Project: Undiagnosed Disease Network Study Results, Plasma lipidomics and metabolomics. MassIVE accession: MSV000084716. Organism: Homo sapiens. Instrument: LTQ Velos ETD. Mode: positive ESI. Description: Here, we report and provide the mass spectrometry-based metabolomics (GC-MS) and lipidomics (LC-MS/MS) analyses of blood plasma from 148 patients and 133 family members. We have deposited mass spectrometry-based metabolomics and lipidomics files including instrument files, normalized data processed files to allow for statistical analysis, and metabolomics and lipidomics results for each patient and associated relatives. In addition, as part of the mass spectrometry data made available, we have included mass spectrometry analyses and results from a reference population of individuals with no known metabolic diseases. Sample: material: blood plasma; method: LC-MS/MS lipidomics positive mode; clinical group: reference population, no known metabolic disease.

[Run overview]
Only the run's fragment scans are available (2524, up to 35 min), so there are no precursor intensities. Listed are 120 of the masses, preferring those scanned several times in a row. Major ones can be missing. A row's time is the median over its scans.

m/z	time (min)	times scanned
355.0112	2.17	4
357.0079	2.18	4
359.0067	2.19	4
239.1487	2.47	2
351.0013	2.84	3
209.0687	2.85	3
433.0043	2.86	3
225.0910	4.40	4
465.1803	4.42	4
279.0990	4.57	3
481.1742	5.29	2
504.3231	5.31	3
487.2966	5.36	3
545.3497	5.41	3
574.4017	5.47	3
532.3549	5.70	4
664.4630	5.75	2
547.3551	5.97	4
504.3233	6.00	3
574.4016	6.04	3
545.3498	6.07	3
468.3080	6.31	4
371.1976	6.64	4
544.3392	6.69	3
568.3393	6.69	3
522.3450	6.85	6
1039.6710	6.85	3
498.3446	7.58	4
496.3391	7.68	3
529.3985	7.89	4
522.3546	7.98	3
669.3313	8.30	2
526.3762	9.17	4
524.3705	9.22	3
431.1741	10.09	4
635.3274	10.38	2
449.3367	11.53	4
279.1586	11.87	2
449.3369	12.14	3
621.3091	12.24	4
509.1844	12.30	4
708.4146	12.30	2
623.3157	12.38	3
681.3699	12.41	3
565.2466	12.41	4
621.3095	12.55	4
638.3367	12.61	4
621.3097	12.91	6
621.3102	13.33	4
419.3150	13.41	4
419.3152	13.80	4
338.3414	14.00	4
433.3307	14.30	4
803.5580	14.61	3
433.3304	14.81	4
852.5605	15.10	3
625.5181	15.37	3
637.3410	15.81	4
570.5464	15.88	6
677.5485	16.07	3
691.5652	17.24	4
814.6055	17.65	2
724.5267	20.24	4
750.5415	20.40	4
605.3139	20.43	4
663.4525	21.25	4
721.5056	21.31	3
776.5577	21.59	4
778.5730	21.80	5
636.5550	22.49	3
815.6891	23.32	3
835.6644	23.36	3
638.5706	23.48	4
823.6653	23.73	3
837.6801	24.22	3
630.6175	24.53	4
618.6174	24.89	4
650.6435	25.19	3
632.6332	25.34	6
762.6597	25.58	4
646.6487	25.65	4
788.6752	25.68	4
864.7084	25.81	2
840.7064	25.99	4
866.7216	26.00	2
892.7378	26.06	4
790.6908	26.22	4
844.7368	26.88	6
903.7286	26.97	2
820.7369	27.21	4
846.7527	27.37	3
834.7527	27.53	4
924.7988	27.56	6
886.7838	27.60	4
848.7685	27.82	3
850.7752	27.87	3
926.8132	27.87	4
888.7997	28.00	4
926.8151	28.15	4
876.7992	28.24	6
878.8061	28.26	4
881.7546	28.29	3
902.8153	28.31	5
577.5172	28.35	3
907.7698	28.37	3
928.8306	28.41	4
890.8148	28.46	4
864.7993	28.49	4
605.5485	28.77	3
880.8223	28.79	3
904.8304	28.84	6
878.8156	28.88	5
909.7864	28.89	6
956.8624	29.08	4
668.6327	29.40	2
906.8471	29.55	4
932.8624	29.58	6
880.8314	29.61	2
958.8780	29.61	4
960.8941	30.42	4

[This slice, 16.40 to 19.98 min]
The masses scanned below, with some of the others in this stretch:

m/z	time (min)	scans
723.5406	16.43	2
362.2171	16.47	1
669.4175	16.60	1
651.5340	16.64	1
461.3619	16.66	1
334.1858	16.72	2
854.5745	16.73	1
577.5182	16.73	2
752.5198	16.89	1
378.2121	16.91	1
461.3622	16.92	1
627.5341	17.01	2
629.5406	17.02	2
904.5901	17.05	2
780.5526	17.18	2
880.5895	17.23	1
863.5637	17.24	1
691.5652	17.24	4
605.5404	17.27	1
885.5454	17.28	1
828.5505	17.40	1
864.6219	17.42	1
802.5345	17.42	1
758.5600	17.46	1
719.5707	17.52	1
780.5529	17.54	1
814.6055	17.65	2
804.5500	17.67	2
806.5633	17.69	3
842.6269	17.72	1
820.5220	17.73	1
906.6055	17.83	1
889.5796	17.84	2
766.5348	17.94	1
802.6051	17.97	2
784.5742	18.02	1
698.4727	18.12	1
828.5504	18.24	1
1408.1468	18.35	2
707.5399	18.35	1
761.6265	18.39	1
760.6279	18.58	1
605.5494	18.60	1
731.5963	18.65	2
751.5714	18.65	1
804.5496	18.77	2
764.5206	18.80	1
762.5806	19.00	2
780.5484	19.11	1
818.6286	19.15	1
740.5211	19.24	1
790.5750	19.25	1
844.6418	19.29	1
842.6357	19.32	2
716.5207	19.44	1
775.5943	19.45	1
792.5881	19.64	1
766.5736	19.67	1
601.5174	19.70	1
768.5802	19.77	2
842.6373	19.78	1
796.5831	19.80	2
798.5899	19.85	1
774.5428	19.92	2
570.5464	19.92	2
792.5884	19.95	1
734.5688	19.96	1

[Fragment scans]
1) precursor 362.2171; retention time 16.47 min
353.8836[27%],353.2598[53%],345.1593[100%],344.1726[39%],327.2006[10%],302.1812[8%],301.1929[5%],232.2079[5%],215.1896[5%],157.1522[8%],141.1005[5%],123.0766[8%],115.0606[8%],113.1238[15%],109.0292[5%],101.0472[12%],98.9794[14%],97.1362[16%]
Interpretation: The ion is C17H32NO7+. A better scan would help confirm this.

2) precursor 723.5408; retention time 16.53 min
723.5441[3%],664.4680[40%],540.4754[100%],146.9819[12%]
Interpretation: A weak lead: SM 34:2;O2, C39H77N2O6P, [M+Na]+.
Annotated peaks: 146.9819 = C2H5NaO4P+ | 664.4680 = C36H68NNaO6P+ (C3H9N lost) | 723.5441 = C39H77N2NaO6P+ precursor

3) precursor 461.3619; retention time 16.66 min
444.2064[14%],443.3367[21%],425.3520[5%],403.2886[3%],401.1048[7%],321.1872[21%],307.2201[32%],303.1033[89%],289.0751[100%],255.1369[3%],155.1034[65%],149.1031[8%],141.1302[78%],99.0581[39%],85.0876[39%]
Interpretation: Ion formula probably C29H49O4+. A better scan would help confirm this. Much of the strong signal is not assigned to this ion.

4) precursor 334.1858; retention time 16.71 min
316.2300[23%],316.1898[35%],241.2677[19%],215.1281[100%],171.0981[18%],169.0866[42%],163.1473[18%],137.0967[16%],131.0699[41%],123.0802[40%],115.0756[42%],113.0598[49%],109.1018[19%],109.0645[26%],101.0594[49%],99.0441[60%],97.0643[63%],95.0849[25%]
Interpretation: Ion formula probably C15H28NO7+. This spectrum alone may not be enough to confirm it.
Annotated peaks: 95.0849 = C7H11+ | 97.0643 = C6H9O+ | 99.0441 = C5H7O2+ | 101.0594 = C5H9O2+ | 109.0645 = C7H9O+ | 109.1018 = C8H13+ | 113.0598 = C6H9O2+ | 115.0756 = C6H11O2+ | 123.0802 = C8H11O+ | 131.0699 = C6H11O3+ | 137.0967 = C9H13O+ | 163.1473 = C12H19+ | 169.0866 = C9H13O3+ | 215.1281 = C11H19O4+

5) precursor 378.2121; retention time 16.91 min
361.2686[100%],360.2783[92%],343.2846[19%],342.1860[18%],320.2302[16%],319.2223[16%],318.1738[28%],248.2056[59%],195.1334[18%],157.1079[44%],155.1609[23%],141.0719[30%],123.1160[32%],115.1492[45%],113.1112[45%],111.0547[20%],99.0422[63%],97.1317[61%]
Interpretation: Small ions: 157.1079 C6H13N4O+, 111.0547 C5H7N2O+. Formula: undetermined. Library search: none.

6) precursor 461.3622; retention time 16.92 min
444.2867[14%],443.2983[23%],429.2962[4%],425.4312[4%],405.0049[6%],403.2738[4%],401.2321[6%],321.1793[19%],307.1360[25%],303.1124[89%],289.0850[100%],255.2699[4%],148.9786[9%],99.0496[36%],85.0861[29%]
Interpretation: Ion formula probably C29H49O4+. A better scan would help confirm this. Much of the strong signal is not assigned to this ion.

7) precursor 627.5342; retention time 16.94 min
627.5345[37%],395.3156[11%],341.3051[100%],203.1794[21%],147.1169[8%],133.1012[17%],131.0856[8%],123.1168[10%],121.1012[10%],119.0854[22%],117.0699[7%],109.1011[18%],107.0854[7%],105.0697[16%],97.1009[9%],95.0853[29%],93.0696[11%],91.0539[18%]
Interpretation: Ion formula probably C41H71O4+.
Annotated peaks: 91.0539 = C7H7+ | 93.0696 = C7H9+ | 95.0853 = C7H11+ | 97.1009 = C7H13+ | 105.0697 = C8H9+ | 107.0854 = C8H11+ | 109.1011 = C8H13+ | 117.0699 = C9H9+ | 119.0854 = C9H11+ | 121.1012 = C9H13+ | 123.1168 = C9H15+ | 131.0856 = C10H11+ | 133.1012 = C10H13+ | 147.1169 = C11H15+ | 203.1794 = C15H23+ | 341.3051 = C21H41O3+ | 395.3156 = C24H43O4+ | 627.5345 = C41H71O4+ precursor

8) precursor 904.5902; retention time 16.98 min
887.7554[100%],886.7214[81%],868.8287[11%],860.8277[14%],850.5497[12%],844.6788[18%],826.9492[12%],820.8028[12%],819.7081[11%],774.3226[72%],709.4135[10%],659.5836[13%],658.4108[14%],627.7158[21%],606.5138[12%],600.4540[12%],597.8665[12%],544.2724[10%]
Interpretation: Ion formula probably C47H87NO13P+. Much of the strong signal is not assigned to this ion.

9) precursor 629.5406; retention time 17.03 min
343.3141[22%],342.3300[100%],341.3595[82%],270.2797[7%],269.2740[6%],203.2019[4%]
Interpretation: Ion formula probably C41H71O4+. The selected precursor is its M+2 isotope peak.

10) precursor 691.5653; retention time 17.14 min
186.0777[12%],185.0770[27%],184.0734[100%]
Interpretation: Likely inorganic or metal-containing ion. A better scan would help confirm this.

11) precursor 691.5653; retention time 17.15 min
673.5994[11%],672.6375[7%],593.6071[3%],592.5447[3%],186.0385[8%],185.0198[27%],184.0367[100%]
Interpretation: Likely inorganic or metal-containing ion. A better scan would help confirm this.

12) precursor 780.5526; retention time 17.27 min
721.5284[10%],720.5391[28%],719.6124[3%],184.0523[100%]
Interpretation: Probably PC 36:5, C44H78NO8P, as [M+H]+.

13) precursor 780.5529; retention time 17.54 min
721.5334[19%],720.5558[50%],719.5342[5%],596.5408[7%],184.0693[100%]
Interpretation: Ion formula probably C44H79NO8P+.

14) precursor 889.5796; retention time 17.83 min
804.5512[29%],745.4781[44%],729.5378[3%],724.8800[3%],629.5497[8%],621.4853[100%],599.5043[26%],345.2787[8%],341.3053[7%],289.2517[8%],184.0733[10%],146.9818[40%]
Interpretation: Probably PI 38:3, C47H85O13P, as [M+H]+. A better scan would help confirm this.
Annotated peaks: 289.2517 = C20H33O+ | 341.3053 = C21H41O3+ | 345.2787 = C23H37O2+ | 599.5043 = C39H67O4+ | 621.4853 = C34H70O7P+ | 629.5497 = C41H73O4+ | 804.5512 = C43H81O11P+•

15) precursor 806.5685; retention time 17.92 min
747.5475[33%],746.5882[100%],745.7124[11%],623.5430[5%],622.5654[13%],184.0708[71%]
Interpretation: Ion formula probably C46H81NO8P+. A better scan would help confirm this.

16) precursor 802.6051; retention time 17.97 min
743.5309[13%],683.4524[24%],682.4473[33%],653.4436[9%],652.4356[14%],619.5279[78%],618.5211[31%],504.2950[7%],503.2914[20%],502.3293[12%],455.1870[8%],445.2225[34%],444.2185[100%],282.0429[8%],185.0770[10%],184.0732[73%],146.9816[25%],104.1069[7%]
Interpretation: Losses from the precursor: C3H9N to 743.5309. Small ions: 104.1069 C5H14NO+. Formula: undetermined. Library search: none.

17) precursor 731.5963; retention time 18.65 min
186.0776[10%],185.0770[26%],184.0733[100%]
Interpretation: A weak lead: SM 36:2;O2, C41H81N2O6P, [M+H]+. The selected precursor is its M+2 isotope peak.

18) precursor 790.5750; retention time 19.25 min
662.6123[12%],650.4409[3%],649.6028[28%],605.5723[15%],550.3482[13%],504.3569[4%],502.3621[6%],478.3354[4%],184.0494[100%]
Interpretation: Probably PC O-38:7, C46H80NO7P, as [M+H]+. A better scan would help confirm this.

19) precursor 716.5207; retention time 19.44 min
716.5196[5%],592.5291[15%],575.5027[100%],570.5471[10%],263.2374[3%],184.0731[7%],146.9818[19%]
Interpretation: The ion is C39H75NO8P+. Class: Glycerophospholipids.
Annotated peaks: 184.0731 = C5H15NO4P+ | 570.5471 = C35H72NO4+ | 575.5027 = C37H67O4+ | 592.5291 = C37H70NO4+ | 716.5196 = C39H75NO8P+ precursor

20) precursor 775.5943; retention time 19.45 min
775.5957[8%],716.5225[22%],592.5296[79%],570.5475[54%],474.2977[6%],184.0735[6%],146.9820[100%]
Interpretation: Ion formula probably C42H84N2O8P+. A better scan would help confirm this.
Annotated peaks: 184.0735 = C5H15NO4P+ | 474.2977 = C24H45NO6P+ | 592.5296 = C37H70NO4+ | 716.5225 = C39H75NO8P+ (C3H9N lost) | 775.5957 = C42H84N2O8P+ precursor

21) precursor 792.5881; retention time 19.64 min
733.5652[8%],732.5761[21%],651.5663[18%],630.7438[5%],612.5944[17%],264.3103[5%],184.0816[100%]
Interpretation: Ion formula probably C46H83NO7P+. A better scan would help confirm this.

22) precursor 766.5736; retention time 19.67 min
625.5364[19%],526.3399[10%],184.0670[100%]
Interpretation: Ion formula probably C44H81NO7P+. Much of the strong signal is not assigned to this ion.

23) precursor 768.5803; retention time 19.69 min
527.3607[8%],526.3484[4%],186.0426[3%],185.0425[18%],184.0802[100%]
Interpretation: Ion formula probably C44H81NO7P+. The selected precursor is its M+2 isotope peak.

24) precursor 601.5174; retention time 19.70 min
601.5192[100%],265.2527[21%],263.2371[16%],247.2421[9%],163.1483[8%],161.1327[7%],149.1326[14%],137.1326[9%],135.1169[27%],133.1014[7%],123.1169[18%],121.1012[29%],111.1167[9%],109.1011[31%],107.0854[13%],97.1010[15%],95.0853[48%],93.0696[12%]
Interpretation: C39H69O4+; most likely C39H70O5 as [M+H-H2O]+. No structure assigned.
Annotated peaks: 93.0696 = C7H9+ | 95.0853 = C7H11+ | 97.1010 = C7H13+ | 107.0854 = C8H11+ | 109.1011 = C8H13+ | 111.1167 = C8H15+ | 121.1012 = C9H13+ | 123.1169 = C9H15+ | 133.1014 = C10H13+ | 135.1169 = C10H15+ | 137.1326 = C10H17+ | 149.1326 = C11H17+ | 161.1327 = C12H17+ | 163.1483 = C12H19+ | 247.2421 = C18H31+ | 263.2371 = C18H31O+ | 265.2527 = C18H33O+ | 601.5192 = C39H69O4+ precursor

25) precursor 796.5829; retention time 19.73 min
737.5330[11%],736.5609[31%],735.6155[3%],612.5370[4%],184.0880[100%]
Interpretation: Ion formula probably C45H83NO8P+.
Annotated peaks: 736.5609 = C43H79NO6P+ (C2H4O2 lost) | 737.5330 = C42H76NO7P+•

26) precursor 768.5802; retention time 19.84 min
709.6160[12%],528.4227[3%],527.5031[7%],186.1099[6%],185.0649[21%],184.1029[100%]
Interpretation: Ion formula probably C44H81NO7P+. The selected precursor is its M+2 isotope peak.

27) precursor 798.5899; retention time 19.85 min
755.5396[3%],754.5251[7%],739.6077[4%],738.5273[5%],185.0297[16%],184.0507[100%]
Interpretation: Ion formula probably C45H83NO8P+. The selected precursor is its M+2 isotope peak.

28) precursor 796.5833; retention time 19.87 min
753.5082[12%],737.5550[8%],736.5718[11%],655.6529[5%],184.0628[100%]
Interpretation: Ion formula probably C45H83NO8P+. A better scan would help confirm this. Much of the strong signal is not assigned to this ion.

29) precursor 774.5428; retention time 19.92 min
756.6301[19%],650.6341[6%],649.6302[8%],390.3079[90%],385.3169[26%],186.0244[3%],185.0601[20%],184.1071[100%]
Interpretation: Ion formula probably C45H77NO7P+. A better scan would help confirm this.

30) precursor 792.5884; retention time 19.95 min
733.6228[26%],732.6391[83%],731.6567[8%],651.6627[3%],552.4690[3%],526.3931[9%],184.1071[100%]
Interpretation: Ion formula probably C46H83NO7P+. Much of the strong signal is not assigned to this ion.

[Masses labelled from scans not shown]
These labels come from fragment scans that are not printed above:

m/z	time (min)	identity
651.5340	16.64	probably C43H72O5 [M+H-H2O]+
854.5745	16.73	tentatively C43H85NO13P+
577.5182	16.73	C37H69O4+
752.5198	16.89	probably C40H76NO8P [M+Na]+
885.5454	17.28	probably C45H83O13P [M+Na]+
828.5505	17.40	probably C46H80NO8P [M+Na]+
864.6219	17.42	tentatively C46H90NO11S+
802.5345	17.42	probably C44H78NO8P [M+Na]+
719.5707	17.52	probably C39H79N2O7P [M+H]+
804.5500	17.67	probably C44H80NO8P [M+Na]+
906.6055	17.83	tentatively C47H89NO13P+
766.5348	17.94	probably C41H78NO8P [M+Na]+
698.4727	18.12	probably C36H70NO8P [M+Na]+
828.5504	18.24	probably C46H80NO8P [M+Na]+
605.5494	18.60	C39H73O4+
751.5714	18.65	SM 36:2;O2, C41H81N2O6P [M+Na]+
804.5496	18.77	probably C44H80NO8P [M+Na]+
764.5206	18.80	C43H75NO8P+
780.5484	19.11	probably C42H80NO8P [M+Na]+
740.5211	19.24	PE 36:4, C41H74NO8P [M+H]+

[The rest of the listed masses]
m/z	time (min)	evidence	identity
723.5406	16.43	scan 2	tentatively SM 34:2;O2, C39H77N2O6P [M+Na]+
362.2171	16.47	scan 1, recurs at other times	probably C17H32NO7+ (perhaps background, or a peak's tail)
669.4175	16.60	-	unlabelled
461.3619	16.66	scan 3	tentatively C29H49O4+ (the spectrum may be mixed)
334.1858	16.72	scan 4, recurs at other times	tentatively C15H28NO7+ (perhaps background, or a peak's tail)
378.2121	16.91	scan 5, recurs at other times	unlabelled (perhaps background, or a peak's tail)
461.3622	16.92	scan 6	tentatively C29H49O4+ (the spectrum may be mixed)
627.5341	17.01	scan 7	tentatively C41H71O4+
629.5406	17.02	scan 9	perhaps an isotope peak of C41H71O4+
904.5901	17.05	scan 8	tentatively C47H87NO13P+ (the spectrum may be mixed)
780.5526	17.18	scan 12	likely PC 36:5, C44H78NO8P [M+H]+
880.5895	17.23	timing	probably [M+NH4]+ of the molecule that gives 885.5454 (C45H83O13P)
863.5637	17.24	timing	probably [M+H]+ of the molecule that gives 885.5454 (C45H83O13P)
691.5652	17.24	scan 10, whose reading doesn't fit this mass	unlabelled
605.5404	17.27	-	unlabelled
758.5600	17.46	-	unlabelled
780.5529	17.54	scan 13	tentatively C44H79NO8P+
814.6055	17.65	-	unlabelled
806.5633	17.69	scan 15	tentatively C46H81NO8P+
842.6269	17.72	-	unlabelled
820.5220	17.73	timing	probably [M+K]+ of the molecule that gives 804.5500 (C44H80NO8P)
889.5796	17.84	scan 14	likely PI 38:3, C47H85O13P [M+H]+
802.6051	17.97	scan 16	unlabelled
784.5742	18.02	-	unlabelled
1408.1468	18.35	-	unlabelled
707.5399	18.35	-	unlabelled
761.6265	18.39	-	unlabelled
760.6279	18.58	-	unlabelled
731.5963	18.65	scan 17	perhaps an isotope peak of C41H82N2O6P+
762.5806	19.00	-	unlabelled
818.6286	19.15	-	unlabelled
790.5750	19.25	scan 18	likely PC O-38:7, C46H80NO7P [M+H]+
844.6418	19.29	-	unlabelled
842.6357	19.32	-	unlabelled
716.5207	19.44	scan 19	C39H75NO8P+
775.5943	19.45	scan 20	tentatively C42H84N2O8P+
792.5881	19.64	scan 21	tentatively C46H83NO7P+
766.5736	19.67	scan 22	tentatively C44H81NO7P+ (the spectrum may be mixed)
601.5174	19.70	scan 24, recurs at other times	probably C39H70O5 [M+H-H2O]+ (perhaps background, or a peak's tail)
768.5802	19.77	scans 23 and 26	perhaps an isotope peak of C44H81NO7P+
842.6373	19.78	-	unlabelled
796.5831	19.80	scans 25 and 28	tentatively C45H83NO8P+
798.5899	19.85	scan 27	perhaps an isotope peak of C45H83NO8P+
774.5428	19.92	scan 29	tentatively C45H77NO7P+
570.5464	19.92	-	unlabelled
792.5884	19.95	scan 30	tentatively C46H83NO7P+ (the spectrum may be mixed)
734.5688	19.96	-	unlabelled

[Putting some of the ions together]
- At 17.28 min, 3 masses probably come from one molecule, C45H83O13P: 885.5454 [M+Na]+, 863.5637 [M+H]+ and 880.5895 [M+NH4]+.
- At 17.67 min, 2 masses probably come from one molecule, C44H80NO8P: 804.5500 [M+Na]+ and 820.5220 [M+K]+.